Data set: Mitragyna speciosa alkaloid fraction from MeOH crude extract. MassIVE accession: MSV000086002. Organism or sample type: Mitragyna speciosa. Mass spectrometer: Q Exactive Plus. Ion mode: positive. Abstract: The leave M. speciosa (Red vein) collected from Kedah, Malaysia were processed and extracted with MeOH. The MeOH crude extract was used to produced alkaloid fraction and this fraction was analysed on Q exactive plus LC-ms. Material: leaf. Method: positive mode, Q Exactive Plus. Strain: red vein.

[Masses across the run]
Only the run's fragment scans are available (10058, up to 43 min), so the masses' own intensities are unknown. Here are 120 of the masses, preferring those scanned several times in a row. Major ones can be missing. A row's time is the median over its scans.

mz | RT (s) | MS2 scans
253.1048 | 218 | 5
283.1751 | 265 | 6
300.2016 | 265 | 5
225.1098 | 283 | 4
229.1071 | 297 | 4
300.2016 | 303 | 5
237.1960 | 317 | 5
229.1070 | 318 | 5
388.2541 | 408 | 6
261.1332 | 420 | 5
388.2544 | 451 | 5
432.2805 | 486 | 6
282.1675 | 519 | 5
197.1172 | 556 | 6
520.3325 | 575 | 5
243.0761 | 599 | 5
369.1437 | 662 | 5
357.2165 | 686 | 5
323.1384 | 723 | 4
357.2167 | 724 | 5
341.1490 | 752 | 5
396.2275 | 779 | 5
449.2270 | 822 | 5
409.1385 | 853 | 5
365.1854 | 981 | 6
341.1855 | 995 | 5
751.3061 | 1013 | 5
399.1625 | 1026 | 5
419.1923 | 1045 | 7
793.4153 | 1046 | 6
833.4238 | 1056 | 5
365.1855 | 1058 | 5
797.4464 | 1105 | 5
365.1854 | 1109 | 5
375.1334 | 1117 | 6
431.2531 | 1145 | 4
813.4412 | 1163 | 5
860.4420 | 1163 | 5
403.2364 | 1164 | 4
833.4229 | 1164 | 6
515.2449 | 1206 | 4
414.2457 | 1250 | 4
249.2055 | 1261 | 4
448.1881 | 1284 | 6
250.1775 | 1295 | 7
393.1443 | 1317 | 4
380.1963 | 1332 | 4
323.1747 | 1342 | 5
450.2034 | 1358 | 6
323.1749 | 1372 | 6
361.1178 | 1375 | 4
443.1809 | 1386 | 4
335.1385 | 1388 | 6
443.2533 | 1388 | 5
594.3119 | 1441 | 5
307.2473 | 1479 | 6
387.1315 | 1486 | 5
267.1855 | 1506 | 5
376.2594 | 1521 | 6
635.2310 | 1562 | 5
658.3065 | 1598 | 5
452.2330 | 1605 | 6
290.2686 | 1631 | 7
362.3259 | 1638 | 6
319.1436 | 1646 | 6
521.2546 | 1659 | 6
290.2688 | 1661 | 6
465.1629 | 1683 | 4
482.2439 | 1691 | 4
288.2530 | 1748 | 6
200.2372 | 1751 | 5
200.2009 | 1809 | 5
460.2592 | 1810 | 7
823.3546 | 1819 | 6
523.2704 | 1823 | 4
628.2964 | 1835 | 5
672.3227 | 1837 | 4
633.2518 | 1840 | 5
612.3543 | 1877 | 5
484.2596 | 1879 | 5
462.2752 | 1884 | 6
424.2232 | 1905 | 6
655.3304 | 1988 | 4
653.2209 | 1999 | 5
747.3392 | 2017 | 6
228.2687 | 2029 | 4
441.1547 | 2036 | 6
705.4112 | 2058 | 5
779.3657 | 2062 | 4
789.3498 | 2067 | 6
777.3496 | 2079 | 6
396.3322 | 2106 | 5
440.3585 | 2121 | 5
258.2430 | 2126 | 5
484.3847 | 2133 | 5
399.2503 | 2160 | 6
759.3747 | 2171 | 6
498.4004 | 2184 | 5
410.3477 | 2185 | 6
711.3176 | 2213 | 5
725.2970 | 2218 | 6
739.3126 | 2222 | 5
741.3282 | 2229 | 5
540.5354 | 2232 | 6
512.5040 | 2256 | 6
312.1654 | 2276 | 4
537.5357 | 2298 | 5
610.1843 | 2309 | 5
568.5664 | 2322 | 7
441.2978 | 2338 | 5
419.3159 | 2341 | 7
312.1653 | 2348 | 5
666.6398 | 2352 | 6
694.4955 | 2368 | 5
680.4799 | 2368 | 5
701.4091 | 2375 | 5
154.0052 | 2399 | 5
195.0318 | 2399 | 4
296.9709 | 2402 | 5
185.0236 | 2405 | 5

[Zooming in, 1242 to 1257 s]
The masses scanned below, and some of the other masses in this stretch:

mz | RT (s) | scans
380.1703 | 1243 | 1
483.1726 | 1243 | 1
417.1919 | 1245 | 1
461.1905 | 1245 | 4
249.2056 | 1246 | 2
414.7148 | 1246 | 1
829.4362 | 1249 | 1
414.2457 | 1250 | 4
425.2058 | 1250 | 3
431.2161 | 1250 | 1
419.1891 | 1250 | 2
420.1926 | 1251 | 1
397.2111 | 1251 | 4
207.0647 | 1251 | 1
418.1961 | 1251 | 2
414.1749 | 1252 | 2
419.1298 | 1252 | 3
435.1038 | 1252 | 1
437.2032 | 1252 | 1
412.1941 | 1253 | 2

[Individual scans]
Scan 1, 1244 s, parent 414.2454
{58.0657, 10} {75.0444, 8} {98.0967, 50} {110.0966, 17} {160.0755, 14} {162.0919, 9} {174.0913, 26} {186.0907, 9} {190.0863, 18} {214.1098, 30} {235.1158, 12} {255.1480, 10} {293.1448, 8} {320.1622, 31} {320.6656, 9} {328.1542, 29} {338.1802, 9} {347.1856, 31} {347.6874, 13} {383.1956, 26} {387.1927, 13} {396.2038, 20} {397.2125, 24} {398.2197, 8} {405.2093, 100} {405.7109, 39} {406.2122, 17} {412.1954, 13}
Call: Low-mass fragments fit 110.0966 C7H12N+, 98.0967 C6H12N+, 75.0444 C3H7O2+, 58.0657 C3H8N+.

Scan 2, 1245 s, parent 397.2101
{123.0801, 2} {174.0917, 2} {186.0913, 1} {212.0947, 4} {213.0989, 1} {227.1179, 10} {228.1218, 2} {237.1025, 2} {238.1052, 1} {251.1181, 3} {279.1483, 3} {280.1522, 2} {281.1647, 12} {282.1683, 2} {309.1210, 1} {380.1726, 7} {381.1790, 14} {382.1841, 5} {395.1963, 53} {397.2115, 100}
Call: Likely formula C23H28N2O4 ([M+H]+, ion C23H29N2O4+).

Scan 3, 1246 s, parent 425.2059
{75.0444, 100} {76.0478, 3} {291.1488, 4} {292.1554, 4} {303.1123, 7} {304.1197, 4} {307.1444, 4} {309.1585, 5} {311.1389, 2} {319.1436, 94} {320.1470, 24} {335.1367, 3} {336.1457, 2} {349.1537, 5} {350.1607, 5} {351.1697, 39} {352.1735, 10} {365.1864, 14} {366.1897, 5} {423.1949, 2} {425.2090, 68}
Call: Precursor loses C2H4O2 to 365.1864. Low-mass fragments fit 75.0444 C3H7O2+.

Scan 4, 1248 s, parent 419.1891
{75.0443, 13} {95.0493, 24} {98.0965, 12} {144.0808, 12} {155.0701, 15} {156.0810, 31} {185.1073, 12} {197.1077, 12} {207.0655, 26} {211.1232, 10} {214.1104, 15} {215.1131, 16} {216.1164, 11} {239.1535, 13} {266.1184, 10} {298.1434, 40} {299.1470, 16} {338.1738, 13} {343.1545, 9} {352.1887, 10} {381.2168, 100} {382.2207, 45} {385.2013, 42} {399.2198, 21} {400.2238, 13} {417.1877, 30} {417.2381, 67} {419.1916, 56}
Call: Precursor loses H2S to 385.2013. Low-mass fragments fit 156.0810 C11H10N+, 144.0808 C10H10N+, 98.0965 C6H12N+, 95.0493 C6H7O+, 75.0443 C3H7O2+.

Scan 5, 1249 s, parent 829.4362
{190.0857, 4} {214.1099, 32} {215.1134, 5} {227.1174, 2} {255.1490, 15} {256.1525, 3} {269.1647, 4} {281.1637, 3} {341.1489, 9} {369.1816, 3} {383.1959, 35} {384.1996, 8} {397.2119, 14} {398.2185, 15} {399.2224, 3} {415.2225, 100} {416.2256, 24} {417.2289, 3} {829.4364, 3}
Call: Tentatively 7-Hydroxymitragynine, CCC1CN2CCC3(O)C(=Nc4cccc(OC)c43)C2CC1C(=COC)C(=O)OC or a related isomer (C23H30N2O5, [2M+H]+). Another ion of the same compound would help confirm this.
Assigned peaks: 829.4364: C46H61N4O10+ (precursor) | 415.2225: C23H31N2O5+ | 398.2185: C20H32NO7+ | 397.2119: C23H29N2O4+ | 383.1959: C22H27N2O4+ | 341.1489: C19H21N2O4+ | 269.1647: C17H21N2O+ | 255.1490: C16H19N2O+ | 214.1099: C13H14N2O+•

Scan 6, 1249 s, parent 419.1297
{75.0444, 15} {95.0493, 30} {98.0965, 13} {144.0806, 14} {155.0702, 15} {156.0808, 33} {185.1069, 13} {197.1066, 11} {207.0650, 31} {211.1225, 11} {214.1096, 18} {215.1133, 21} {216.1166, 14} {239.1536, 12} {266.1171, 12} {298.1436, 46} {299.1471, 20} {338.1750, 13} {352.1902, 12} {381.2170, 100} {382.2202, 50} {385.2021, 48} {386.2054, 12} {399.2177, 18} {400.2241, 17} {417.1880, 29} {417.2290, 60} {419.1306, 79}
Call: Low-mass fragments fit 156.0808 C11H10N+, 144.0806 C10H10N+, 98.0965 C6H12N+, 75.0444 C3H7O2+.

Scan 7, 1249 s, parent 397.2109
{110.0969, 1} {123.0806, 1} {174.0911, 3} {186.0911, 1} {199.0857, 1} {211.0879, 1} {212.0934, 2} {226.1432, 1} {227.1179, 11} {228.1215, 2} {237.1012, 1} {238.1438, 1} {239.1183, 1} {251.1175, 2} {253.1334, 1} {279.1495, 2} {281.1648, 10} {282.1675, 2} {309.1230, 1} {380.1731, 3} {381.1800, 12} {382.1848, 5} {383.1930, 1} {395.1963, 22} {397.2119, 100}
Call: Likely formula C23H28N2O4 ([M+H]+, ion C23H29N2O4+).
Assigned peaks: 397.2119: C23H29N2O4+ (precursor) | 381.1800: C22H25N2O4+ (loss of CH4) | 281.1648: C18H21N2O+ | 279.1495: C18H19N2O+ | 251.1175: C16H15N2O+ | 238.1438: C13H20NO3+ | 227.1179: C14H15N2O+ | 199.0857: C12H11N2O+ | 186.0911: C12H12NO+ | 174.0911: C11H12NO+

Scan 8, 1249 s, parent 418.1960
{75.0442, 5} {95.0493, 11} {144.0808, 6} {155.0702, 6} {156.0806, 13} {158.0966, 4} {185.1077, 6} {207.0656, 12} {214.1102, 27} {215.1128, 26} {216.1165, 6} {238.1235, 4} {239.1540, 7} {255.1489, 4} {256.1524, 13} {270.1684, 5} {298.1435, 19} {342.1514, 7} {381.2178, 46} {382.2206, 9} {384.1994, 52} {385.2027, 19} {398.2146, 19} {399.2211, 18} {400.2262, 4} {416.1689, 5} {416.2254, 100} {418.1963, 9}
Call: Low-mass fragments fit 156.0806 C11H10N+, 144.0808 C10H10N+.

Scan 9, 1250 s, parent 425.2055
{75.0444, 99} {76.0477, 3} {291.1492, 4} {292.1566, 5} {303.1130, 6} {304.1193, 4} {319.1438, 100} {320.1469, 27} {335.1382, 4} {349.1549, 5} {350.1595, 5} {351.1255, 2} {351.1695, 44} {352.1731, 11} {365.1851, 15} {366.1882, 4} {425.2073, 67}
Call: Precursor loses C2H4O2 to 365.1851. Low-mass fragments fit 75.0444 C3H7O2+.

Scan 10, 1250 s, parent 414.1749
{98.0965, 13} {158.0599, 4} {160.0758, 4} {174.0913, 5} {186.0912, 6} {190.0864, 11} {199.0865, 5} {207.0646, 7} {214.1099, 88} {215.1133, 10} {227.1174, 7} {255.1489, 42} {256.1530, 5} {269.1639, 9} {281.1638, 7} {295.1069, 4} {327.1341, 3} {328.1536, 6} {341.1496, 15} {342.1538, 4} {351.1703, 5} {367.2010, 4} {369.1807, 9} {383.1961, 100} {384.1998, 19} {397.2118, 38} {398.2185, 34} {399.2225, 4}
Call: Likely calcium adduct ion: CaC17H32N3O4S+.

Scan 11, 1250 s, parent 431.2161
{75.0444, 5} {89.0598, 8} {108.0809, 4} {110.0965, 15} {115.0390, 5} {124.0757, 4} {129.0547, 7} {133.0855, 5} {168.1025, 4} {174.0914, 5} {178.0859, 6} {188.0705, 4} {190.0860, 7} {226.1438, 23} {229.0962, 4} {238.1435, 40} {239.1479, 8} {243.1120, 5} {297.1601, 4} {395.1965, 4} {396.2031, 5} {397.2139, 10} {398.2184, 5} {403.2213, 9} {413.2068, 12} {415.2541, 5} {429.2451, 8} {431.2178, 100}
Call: Tentatively CCC1CN2CCC3(OO)C(=Nc4cccc(OC)c43)C2CC1C(=COC)C(=O)OC or a related isomer (C23H30N2O6, [M+H]+).
Assigned peaks: 431.2178: C23H31N2O6+ (precursor) | 413.2068: C23H29N2O5+ (loss of H2O) | 403.2213: C22H31N2O5+ (loss of CO) | 396.2031: C23H28N2O4+• | 395.1965: C23H27N2O4+ (loss of 2 H2O) | 297.1601: C18H21N2O2+ | 243.1120: C14H15N2O2+ | 238.1435: C13H20NO3+ | 229.0962: C13H13N2O2+ | 226.1438: C12H20NO3+ | 190.0860: C11H12NO2+ | 188.0705: C11H10NO2+ | 178.0859: C10H12NO2+ | 174.0914: C11H12NO+ | 168.1025: C9H14NO2+ | 129.0547: C6H9O3+ | 124.0757: C7H10NO+ | 115.0390: C5H7O3+ | 110.0965: C7H12N+ | 108.0809: C7H10N+ | 75.0444: C3H7O2+

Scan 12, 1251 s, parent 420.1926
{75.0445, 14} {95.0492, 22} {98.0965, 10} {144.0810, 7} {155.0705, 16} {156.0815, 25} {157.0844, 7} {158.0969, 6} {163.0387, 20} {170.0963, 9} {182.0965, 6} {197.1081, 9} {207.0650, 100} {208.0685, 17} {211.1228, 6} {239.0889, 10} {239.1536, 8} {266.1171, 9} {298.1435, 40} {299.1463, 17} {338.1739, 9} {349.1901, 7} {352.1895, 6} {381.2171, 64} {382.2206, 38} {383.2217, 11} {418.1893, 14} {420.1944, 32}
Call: Low-mass fragments fit 170.0963 C12H12N+, 158.0969 C11H12N+, 156.0815 C11H10N+, 155.0705 C8H11O3+, 144.0810 C10H10N+, 98.0965 C6H12N+, 75.0445 C3H7O2+.

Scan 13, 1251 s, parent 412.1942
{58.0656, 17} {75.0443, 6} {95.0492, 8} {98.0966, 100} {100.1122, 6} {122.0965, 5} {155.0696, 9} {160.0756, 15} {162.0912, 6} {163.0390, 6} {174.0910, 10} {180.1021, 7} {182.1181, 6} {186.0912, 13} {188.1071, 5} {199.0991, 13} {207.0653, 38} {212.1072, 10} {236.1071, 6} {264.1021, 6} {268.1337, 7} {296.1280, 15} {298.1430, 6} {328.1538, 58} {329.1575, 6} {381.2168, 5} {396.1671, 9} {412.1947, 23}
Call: Formula candidates: C20H30NO8+, score 0.23. Low-mass fragments fit 100.1122 C6H14N+, 98.0966 C6H12N+, 75.0443 C3H7O2+, 58.0656 C3H8N+.

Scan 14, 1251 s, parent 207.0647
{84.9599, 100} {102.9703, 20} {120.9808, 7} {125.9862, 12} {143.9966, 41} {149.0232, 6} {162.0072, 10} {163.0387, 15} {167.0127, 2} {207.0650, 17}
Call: Likely calcium adduct ion: CaC5H15N2O4+.

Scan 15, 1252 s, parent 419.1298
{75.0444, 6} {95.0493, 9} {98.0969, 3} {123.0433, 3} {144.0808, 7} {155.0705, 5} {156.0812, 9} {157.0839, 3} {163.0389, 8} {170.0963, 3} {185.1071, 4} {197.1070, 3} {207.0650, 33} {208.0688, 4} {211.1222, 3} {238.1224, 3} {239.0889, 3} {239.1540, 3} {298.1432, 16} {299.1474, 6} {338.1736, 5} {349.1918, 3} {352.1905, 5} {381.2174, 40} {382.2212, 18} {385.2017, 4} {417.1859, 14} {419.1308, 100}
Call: Low-mass fragments fit 170.0963 C12H12N+, 156.0812 C11H10N+, 155.0705 C8H11O3+, 144.0808 C10H10N+, 98.0969 C6H12N+, 75.0444 C3H7O2+.

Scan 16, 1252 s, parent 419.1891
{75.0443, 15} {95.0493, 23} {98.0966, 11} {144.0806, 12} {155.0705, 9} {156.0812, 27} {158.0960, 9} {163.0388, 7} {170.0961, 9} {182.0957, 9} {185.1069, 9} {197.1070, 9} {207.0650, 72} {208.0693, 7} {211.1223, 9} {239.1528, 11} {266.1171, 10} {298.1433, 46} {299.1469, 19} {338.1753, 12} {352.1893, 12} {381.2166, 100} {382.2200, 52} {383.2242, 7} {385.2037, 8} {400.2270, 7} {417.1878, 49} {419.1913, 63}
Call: Low-mass fragments fit 170.0961 C12H12N+, 158.0960 C11H12N+, 156.0812 C11H10N+, 155.0705 C8H11O3+, 144.0806 C10H10N+, 98.0966 C6H12N+, 75.0443 C3H7O2+.

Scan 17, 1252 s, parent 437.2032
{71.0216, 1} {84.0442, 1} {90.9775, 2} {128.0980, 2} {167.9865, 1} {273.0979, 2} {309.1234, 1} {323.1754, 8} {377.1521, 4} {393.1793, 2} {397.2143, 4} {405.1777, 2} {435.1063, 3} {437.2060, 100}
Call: Tentatively 7-Hydroxymitragynine, CCC1CN2CCC3(O)C(=Nc4cccc(OC)c43)C2CC1C(=COC)C(=O)OC or a related isomer (C23H30N2O5, [M+Na]+). Another ion of the same compound would help confirm this.
Assigned peaks: 437.2060: C23H30N2NaO5+ (precursor) | 405.1777: C22H26N2NaO4+ (loss of CH4O) | 397.2143: C23H29N2O4+ (loss of HNaO) | 323.1754: C20H23N2O2+ | 273.0979: C13H16NNaO4+• | 84.0442: C4H6NO+

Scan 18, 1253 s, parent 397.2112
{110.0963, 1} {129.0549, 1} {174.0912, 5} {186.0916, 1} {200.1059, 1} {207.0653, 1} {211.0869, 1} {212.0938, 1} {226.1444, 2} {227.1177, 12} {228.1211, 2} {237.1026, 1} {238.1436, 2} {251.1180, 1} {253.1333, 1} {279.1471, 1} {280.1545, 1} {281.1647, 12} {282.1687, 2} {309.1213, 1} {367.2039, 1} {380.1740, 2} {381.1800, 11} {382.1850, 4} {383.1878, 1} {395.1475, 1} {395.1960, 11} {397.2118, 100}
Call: Likely formula C23H28N2O4 ([M+H]+, ion C23H29N2O4+).
Assigned peaks: 397.2118: C23H29N2O4+ (precursor) | 381.1800: C22H25N2O4+ (loss of CH4) | 367.2039: C22H27N2O3+ (loss of CH2O) | 281.1647: C18H21N2O+ | 280.1545: C15H22NO4+ | 253.1333: C16H17N2O+ | 251.1180: C16H15N2O+ | 238.1436: C13H20NO3+ | 237.1026: C15H13N2O+ | 227.1177: C14H15N2O+ | 226.1444: C12H20NO3+ | 212.0938: C13H12N2O+• | 211.0869: C13H11N2O+ | 207.0653: C11H11O4+ | 200.1059: C13H14NO+ | 186.0916: C12H12NO+ | 174.0912: C11H12NO+ | 129.0549: C6H9O3+ | 110.0963: C7H12N+

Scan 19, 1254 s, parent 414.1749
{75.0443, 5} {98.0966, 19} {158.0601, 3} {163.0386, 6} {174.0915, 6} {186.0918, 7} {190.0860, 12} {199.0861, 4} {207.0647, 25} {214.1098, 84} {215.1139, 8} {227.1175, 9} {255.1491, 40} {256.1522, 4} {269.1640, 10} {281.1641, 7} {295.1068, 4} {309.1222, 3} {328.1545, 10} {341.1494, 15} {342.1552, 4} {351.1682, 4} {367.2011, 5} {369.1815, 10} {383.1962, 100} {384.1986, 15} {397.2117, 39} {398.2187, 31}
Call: Likely calcium adduct ion: CaC17H32N3O4S+.

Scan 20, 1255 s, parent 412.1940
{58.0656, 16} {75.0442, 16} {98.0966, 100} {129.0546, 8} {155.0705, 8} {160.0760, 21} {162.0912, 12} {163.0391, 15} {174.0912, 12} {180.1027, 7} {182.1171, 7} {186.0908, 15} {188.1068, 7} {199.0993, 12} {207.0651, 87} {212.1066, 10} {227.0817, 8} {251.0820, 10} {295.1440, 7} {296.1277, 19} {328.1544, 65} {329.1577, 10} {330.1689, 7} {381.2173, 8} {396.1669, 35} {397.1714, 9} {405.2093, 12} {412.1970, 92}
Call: Formula candidates: C20H30NO8+, score 0.22. Low-mass fragments fit 98.0966 C6H12N+, 75.0442 C3H7O2+, 58.0656 C3H8N+.

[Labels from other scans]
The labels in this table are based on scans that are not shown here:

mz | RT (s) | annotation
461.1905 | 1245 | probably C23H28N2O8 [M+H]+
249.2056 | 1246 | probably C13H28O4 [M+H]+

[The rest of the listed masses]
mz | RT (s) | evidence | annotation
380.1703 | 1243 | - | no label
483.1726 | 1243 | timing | probably [M+Na]+ of the molecule that gives 461.1905 (C23H28N2O8)
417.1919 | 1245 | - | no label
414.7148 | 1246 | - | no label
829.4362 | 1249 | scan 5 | tentatively 7-Hydroxymitragynine or an isomer, C23H30N2O5 [2M+H]+
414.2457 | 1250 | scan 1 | no label
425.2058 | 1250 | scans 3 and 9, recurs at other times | no label (perhaps background, or a peak's tail)
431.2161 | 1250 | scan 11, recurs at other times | tentatively CCC1CN2CCC3(OO)C(=Nc4cccc(OC)c43)C2CC1C(=COC)C(=O)OC or an isomer, C23H30N2O6 [M+H]+ (perhaps background, or a peak's tail)
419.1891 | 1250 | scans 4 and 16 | no label
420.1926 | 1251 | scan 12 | no label
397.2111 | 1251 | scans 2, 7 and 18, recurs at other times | probably C23H28N2O4 [M+H]+ (perhaps background, or a peak's tail)
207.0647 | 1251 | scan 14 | probably a calcium adduct ion
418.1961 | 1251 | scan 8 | no label
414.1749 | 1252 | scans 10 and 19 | probably a calcium adduct ion
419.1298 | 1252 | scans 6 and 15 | no label
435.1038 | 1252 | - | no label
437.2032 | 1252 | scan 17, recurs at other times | tentatively 7-Hydroxymitragynine or an isomer, C23H30N2O5 [M+Na]+ (perhaps background, or a peak's tail)
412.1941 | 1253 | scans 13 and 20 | no label

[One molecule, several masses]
- At 1245 s, 2 masses probably come from one molecule, C23H28N2O8: 461.1905 [M+H]+ and 483.1726 [M+Na]+.